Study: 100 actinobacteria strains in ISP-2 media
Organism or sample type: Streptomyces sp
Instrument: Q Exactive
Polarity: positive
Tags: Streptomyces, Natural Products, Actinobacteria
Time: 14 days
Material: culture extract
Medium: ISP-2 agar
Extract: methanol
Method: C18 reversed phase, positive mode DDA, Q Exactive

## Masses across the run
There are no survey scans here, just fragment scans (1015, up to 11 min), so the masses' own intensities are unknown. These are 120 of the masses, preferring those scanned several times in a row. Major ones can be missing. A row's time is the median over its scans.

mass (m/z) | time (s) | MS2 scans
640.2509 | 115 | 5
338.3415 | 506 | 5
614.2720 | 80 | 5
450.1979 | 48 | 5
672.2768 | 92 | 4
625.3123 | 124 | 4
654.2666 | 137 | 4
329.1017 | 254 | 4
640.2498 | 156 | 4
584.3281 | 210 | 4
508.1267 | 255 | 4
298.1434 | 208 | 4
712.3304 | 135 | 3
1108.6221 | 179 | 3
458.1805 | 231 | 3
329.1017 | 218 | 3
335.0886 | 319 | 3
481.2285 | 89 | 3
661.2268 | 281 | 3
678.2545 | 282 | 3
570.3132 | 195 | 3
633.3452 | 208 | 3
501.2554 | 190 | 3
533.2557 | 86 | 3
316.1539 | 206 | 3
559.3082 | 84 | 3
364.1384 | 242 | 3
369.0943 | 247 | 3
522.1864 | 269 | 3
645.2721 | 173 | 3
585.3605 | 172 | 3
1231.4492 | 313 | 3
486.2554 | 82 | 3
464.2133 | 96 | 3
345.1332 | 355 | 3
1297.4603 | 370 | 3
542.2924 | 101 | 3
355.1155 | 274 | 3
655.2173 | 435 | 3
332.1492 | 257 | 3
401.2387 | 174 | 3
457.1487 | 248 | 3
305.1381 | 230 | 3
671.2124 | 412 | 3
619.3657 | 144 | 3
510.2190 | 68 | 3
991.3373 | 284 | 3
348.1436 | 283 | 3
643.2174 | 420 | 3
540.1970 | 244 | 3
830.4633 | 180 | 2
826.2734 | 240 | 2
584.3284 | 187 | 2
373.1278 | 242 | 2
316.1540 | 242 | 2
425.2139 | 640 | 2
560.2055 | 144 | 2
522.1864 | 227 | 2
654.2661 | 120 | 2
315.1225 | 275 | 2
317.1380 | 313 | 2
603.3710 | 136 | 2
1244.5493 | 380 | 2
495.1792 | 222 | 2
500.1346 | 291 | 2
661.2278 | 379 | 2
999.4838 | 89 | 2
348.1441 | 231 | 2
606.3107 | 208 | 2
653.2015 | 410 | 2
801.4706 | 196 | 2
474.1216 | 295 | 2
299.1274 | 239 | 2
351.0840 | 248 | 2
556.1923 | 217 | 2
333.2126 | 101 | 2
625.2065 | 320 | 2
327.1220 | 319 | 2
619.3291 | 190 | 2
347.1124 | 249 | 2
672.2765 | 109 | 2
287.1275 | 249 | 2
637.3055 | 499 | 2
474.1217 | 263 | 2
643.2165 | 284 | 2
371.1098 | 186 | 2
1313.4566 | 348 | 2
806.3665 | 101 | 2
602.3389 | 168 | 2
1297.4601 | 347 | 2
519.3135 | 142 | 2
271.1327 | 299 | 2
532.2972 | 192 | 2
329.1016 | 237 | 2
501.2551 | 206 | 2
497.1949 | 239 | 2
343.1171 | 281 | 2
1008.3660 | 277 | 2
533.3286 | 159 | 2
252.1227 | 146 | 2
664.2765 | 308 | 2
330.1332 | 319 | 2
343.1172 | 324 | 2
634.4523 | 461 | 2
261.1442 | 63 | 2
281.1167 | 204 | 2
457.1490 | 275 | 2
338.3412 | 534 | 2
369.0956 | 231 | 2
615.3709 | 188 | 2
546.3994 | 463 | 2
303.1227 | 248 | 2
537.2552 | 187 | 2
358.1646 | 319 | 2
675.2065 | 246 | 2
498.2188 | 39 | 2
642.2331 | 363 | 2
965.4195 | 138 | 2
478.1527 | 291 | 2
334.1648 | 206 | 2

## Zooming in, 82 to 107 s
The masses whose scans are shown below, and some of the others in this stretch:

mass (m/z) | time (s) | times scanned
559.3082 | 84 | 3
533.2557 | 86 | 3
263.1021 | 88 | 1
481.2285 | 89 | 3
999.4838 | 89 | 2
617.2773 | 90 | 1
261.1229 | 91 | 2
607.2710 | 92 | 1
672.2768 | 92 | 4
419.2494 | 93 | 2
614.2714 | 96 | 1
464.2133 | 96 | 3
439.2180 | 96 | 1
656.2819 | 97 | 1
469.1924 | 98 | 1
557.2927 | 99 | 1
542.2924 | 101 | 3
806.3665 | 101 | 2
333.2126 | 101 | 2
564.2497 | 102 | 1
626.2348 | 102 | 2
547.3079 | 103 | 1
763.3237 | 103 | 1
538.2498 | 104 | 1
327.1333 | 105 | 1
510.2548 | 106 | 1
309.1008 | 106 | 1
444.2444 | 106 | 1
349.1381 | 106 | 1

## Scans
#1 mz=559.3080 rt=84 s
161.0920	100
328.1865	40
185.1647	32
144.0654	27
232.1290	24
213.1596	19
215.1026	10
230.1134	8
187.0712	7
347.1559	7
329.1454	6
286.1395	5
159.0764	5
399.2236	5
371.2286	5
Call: C24H43N6O9+; most likely C24H42N6O9 as [M+H]+. No structure assigned. (p = 1.00).
Peaks:
- 399.2236 C18H31N4O6+
- 347.1559 C13H23N4O7+
- 329.1454 C13H21N4O6+
- 328.1865 C15H26N3O5+
- 286.1395 C12H20N3O5+
- 232.1290 C9H18N3O4+
- 230.1134 C9H16N3O4+
- 215.1026 C9H15N2O4+
- 213.1596 C11H21N2O2+
- 187.0712 C7H11N2O4+
- 185.1647 C10H21N2O+
- 161.0920 C6H13N2O3+
- 159.0764 C6H11N2O3+
- 144.0654 C6H10NO3+

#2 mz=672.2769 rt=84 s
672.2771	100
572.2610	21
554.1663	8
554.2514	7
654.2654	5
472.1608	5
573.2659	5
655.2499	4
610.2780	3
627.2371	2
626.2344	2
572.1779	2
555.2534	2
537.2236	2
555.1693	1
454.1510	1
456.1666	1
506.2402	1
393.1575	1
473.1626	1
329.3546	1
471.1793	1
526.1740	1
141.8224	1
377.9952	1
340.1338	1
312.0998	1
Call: Mass differences fit NH3 to 655.2499, H2O to 654.2654. Formula candidates: C33H42N3O12+ 0.16. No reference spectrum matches.

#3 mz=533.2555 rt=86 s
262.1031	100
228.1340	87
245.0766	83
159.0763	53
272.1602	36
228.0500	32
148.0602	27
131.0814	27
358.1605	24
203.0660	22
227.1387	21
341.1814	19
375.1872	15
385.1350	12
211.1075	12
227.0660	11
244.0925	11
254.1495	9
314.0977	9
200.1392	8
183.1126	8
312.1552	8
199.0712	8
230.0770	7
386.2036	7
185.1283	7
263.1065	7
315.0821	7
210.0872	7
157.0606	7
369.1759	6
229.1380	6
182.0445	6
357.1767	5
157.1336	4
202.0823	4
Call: C21H37N6O10+; most likely C21H36N6O10 as [M+H]+. No structure assigned. (p = 1.00).
Peaks:
- 386.2036 C16H28N5O6+
- 385.1350 C15H21N4O8+
- 375.1872 C15H27N4O7+
- 358.1605 C15H24N3O7+
- 315.0821 C12H15N2O8+
- 314.0977 C12H16N3O7+
- 312.1552 C14H22N3O5+
- 272.1602 C12H22N3O4+
- 262.1031 C9H16N3O6+
- 254.1495 C12H20N3O3+
- 245.0766 C9H13N2O6+
- 244.0925 C9H14N3O5+
- 230.0770 C8H12N3O5+
- 228.1340 C10H18N3O3+
- 228.0500 C9H10NO6+
- 227.1387 C11H19N2O3+
- 227.0660 C9H11N2O5+
- 211.1075 C10H15N2O3+
- 210.0872 C9H12N3O3+
- 203.0660 C7H11N2O5+
- 202.0823 C7H12N3O4+
- 200.1392 C9H18N3O2+
- 199.0712 C8H11N2O4+
- 185.1283 C9H17N2O2+
- 183.1126 C9H15N2O2+
- 182.0445 C8H8NO4+
- 159.0763 C6H11N2O3+
- 157.1336 C8H17N2O+
- 157.0606 C6H9N2O3+
- 148.0602 C5H10NO4+
- 131.0814 C5H11N2O2+

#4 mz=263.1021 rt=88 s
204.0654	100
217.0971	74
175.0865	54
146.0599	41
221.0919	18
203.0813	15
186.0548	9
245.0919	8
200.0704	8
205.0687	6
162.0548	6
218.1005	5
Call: C13H15N2O4+; most likely C13H14N2O4 as [M+H]+. No structure assigned. (p = 0.99). Class: Carboxylic acids and derivatives.
Peaks:
- 245.0919 C13H13N2O3+ (H2O lost)
- 221.0919 C11H13N2O3+ (C2H2O lost)
- 217.0971 C12H13N2O2+ (CH2O2 lost)
- 204.0654 C11H10NO3+ (C2H5NO lost)
- 203.0813 C11H11N2O2+ (C2H4O2 lost)
- 200.0704 C12H10NO2+ (CH5NO2 lost)
- 186.0548 C11H8NO2+ (C2H7NO2 lost)
- 175.0865 C10H11N2O+ (C3H4O3 lost)
- 162.0548 C9H8NO2+
- 146.0599 C9H8NO+

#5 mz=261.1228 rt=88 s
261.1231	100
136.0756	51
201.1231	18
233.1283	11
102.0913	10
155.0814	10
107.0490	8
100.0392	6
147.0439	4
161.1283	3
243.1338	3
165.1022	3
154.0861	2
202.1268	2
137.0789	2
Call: [M+H]+ of C14H16N2O3: cyclo(tyrosyl-prolyl), O=C1NC(Cc2ccc(O)cc2)C(=O)N2CCCC12, or an isomer much like it. (p = 0.96). Class: Carboxylic acids and derivatives.
Peaks:
- 261.1231 C14H17N2O3+ (precursor)
- 233.1283 C13H17N2O2+ (CO lost)
- 165.1022 C9H13N2O+ (C5H4O2 lost)
- 155.0814 C7H11N2O2+
- 154.0861 C8H12NO2+
- 147.0439 C9H7O2+
- 136.0756 C8H10NO+
- 107.0490 C7H7O+
- 102.0913 C5H12NO+
- 100.0392 C4H6NO2+
Chance of each structure for C14H16N2O3 [M+H]+:
- cyclo(tyrosyl-prolyl), O=C1NC(Cc2ccc(O)cc2)C(=O)N2CCCC12, p=50%
- none of these, p=50%

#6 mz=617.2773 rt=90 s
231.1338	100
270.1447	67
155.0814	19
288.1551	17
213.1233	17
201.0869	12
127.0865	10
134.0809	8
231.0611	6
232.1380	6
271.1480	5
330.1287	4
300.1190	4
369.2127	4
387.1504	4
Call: Fragments with one fitting formula: 155.0814 C7H11N2O2+, 134.0809 C5H12NO3+, 127.0865 C6H11N2O+. Formula candidates: C25H41N6O12+ 0.09. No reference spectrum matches.

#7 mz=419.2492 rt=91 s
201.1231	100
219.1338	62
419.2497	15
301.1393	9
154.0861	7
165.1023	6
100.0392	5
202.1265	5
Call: Tentatively bisucaberin B, NCCCCCN(O)C(=O)CCC(=O)NCCCCCN(O)C(=O)CCC(=O)O or a related isomer (C18H34N4O7, [M+H]+). (p = 0.52). Class: Fatty Acyls.
Peaks:
- 419.2497 C18H35N4O7+ (precursor)
- 301.1393 C13H21N2O6+
- 219.1338 C9H19N2O4+
- 201.1231 C9H17N2O3+
- 165.1023 C9H13N2O+
- 154.0861 C8H12NO2+
- 100.0392 C4H6NO2+
Chance of each structure for C18H34N4O7 [M+H]+:
- bisucaberin B, NCCCCCN(O)C(=O)CCC(=O)NCCCCCN(O)C(=O)CCC(=O)O, p=40%
- none of these, p=60%

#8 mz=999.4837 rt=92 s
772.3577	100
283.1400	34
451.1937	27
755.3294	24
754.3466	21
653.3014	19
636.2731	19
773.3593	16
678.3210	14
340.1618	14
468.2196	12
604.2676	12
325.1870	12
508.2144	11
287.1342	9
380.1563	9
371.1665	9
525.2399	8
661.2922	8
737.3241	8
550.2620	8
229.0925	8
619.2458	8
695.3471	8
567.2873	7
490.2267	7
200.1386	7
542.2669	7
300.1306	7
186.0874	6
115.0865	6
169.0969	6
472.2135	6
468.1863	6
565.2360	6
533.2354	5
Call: Ion formula probably C42H72N8NaO18+. Another ion of the same compound would help confirm this. (p = 0.59).
Peaks:
- 200.1386 C9H18N3O2+
- 186.0874 C7H12N3O3+
- 169.0969 C8H13N2O2+
- 115.0865 C5H11N2O+

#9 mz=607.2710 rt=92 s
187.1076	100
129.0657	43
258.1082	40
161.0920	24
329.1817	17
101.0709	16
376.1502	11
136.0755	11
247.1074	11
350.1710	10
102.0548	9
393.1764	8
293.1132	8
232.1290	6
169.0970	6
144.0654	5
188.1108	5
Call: Ion formula probably C27H39N6O10+. (p = 0.57).
Peaks:
- 376.1502 C18H22N3O6+
- 350.1710 C17H24N3O5+
- 258.1082 C10H16N3O5+
- 247.1074 C13H15N2O3+
- 232.1290 C9H18N3O4+
- 187.1076 C8H15N2O3+
- 169.0970 C8H13N2O2+
- 161.0920 C6H13N2O3+
- 144.0654 C6H10NO3+
- 136.0755 C8H10NO+
- 129.0657 C5H9N2O2+
- 102.0548 C4H8NO2+
- 101.0709 C4H9N2O+
Chance of each structure for C27H38N6O10 [M+H]+:
- CC(NC(=O)C1CCCN1C(=O)C(Cc1ccc(O)cc1)NC(=O)C(C)NC(=O)C(CCC(=O)O)NC(=O)CN)C(=O)O (in silico), p=11%
- none of these, p=89%

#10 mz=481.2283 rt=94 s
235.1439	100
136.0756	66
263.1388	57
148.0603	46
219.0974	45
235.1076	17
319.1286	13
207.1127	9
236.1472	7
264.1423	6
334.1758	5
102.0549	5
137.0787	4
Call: C22H33N4O8+; most likely C22H32N4O8 as [M+H]+. No structure assigned. (p = 0.99). Class: Polypeptides.
Peaks:
- 334.1758 C17H24N3O4+
- 319.1286 C16H19N2O5+
- 263.1388 C14H19N2O3+
- 235.1439 C13H19N2O2+
- 235.1076 C12H15N2O3+
- 219.0974 C8H15N2O5+
- 207.1127 C11H15N2O2+
- 148.0603 C5H10NO4+
- 136.0756 C8H10NO+
- 102.0549 C4H8NO2+
Chance of each structure for C22H32N4O8 [M+H]+:
- CC(NC(=O)C(Cc1ccc(O)cc1)NC(=O)C(N)C(C)C)C(=O)NC(CCC(=O)O)C(=O)O (in silico), p=20%
- none of these, p=80%

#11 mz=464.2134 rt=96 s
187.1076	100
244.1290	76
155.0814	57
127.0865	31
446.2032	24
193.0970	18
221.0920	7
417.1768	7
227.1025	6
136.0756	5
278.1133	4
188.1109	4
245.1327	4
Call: C21H30N5O7+; most likely C21H29N5O7 as [M+H]+. No structure assigned. (p = 0.99). Class: Polypeptides.
Peaks:
- 446.2032 C21H28N5O6+ (H2O lost)
- 417.1768 C20H25N4O6+ (CH5NO lost)
- 278.1133 C13H16N3O4+
- 244.1290 C10H18N3O4+
- 227.1025 C10H15N2O4+
- 221.0920 C11H13N2O3+
- 193.0970 C10H13N2O2+
- 187.1076 C8H15N2O3+
- 155.0814 C7H11N2O2+
- 136.0756 C8H10NO+
- 127.0865 C6H11N2O+

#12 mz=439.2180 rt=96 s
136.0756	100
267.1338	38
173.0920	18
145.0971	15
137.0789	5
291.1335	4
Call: Ion formula probably C20H31N4O7+. (p = 0.72).
Peaks:
- 291.1335 C15H19N2O4+
- 267.1338 C13H19N2O4+
- 173.0920 C7H13N2O3+
- 145.0971 C6H13N2O2+
- 136.0756 C8H10NO+

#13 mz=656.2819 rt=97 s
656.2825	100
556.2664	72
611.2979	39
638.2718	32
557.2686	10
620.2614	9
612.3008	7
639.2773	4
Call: Mass differences fit H2O to 638.2718, 2 H2O to 620.2614. Formula: undetermined. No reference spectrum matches.

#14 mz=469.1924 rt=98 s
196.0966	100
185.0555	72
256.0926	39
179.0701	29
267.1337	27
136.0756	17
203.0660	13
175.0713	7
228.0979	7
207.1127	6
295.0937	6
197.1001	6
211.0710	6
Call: C20H29N4O9+; most likely C20H28N4O9 as [M+H]+. No structure assigned. (p = 0.89). Class: Polypeptides. A better scan would help confirm this.
Peaks:
- 267.1337 C13H19N2O4+
- 256.0926 C10H14N3O5+
- 228.0979 C9H14N3O4+
- 211.0710 C9H11N2O4+
- 207.1127 C11H15N2O2+
- 203.0660 C7H11N2O5+
- 196.0966 C10H14NO3+
- 185.0555 C7H9N2O4+
- 179.0701 C10H11O3+
- 175.0713 C6H11N2O4+
- 136.0756 C8H10NO+

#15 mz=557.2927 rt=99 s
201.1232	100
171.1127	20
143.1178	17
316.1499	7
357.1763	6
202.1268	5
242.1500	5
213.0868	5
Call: Fragments with one fitting formula: 171.1127 C8H15N2O2+, 143.1178 C7H15N2O+. Formula candidates: C24H41N6O9+ 0.31. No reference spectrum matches.

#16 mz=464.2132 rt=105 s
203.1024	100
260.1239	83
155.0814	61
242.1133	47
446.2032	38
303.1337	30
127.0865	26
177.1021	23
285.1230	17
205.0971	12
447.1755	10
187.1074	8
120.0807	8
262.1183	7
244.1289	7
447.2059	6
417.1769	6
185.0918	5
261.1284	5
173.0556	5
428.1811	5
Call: C21H30N5O7+; most likely C21H29N5O7 as [M+H]+. No structure assigned. (p = 1.00). Class: Polypeptides.
Peaks:
- 446.2032 C21H28N5O6+ (H2O lost)
- 417.1769 C20H25N4O6+ (CH5NO lost)
- 303.1337 C16H19N2O4+
- 285.1230 C16H17N2O3+
- 262.1183 C13H16N3O3+
- 260.1239 C10H18N3O5+
- 244.1289 C10H18N3O4+
- 242.1133 C10H16N3O4+
- 205.0971 C11H13N2O2+
- 203.1024 C8H15N2O4+
- 187.1074 C8H15N2O3+
- 185.0918 C8H13N2O3+
- 177.1021 C10H13N2O+
- 173.0556 C6H9N2O4+
- 155.0814 C7H11N2O2+
- 127.0865 C6H11N2O+
- 120.0807 C8H10N+
Chance of each structure for C21H29N5O7 [M+H]+:
- NCC(=O)NC(Cc1ccccc1)C(=O)NCC(=O)N1CCCC1C(=O)NC(CO)C(=O)O (in silico), p=24%
- none of these, p=76%

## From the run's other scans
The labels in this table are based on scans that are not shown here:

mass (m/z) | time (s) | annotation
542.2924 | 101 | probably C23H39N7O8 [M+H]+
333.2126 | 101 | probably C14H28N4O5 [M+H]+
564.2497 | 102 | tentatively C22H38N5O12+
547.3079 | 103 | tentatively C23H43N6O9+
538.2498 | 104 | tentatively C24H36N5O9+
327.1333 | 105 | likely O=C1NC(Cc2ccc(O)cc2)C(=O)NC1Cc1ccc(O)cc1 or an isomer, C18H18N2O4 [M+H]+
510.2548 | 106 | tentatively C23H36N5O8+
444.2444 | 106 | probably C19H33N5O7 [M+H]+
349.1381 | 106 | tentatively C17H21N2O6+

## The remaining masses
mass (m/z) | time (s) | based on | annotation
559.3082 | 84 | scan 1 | probably C24H42N6O9 [M+H]+
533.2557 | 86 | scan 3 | probably C21H36N6O10 [M+H]+
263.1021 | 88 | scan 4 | probably C13H14N2O4 [M+H]+
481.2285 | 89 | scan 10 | probably C22H32N4O8 [M+H]+
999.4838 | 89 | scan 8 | tentatively C42H72N8NaO18+
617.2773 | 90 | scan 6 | unlabelled
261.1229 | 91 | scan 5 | cyclo(tyrosyl-prolyl) or an isomer, C14H16N2O3 [M+H]+
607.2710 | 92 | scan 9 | tentatively C27H39N6O10+
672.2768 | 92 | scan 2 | unlabelled
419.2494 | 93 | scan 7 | tentatively bisucaberin B or an isomer, C18H34N4O7 [M+H]+
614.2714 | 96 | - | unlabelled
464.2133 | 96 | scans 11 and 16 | probably C21H29N5O7 [M+H]+
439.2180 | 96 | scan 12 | tentatively C20H31N4O7+
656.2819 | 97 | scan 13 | unlabelled
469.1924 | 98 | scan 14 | probably C20H28N4O9 [M+H]+
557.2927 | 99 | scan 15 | unlabelled
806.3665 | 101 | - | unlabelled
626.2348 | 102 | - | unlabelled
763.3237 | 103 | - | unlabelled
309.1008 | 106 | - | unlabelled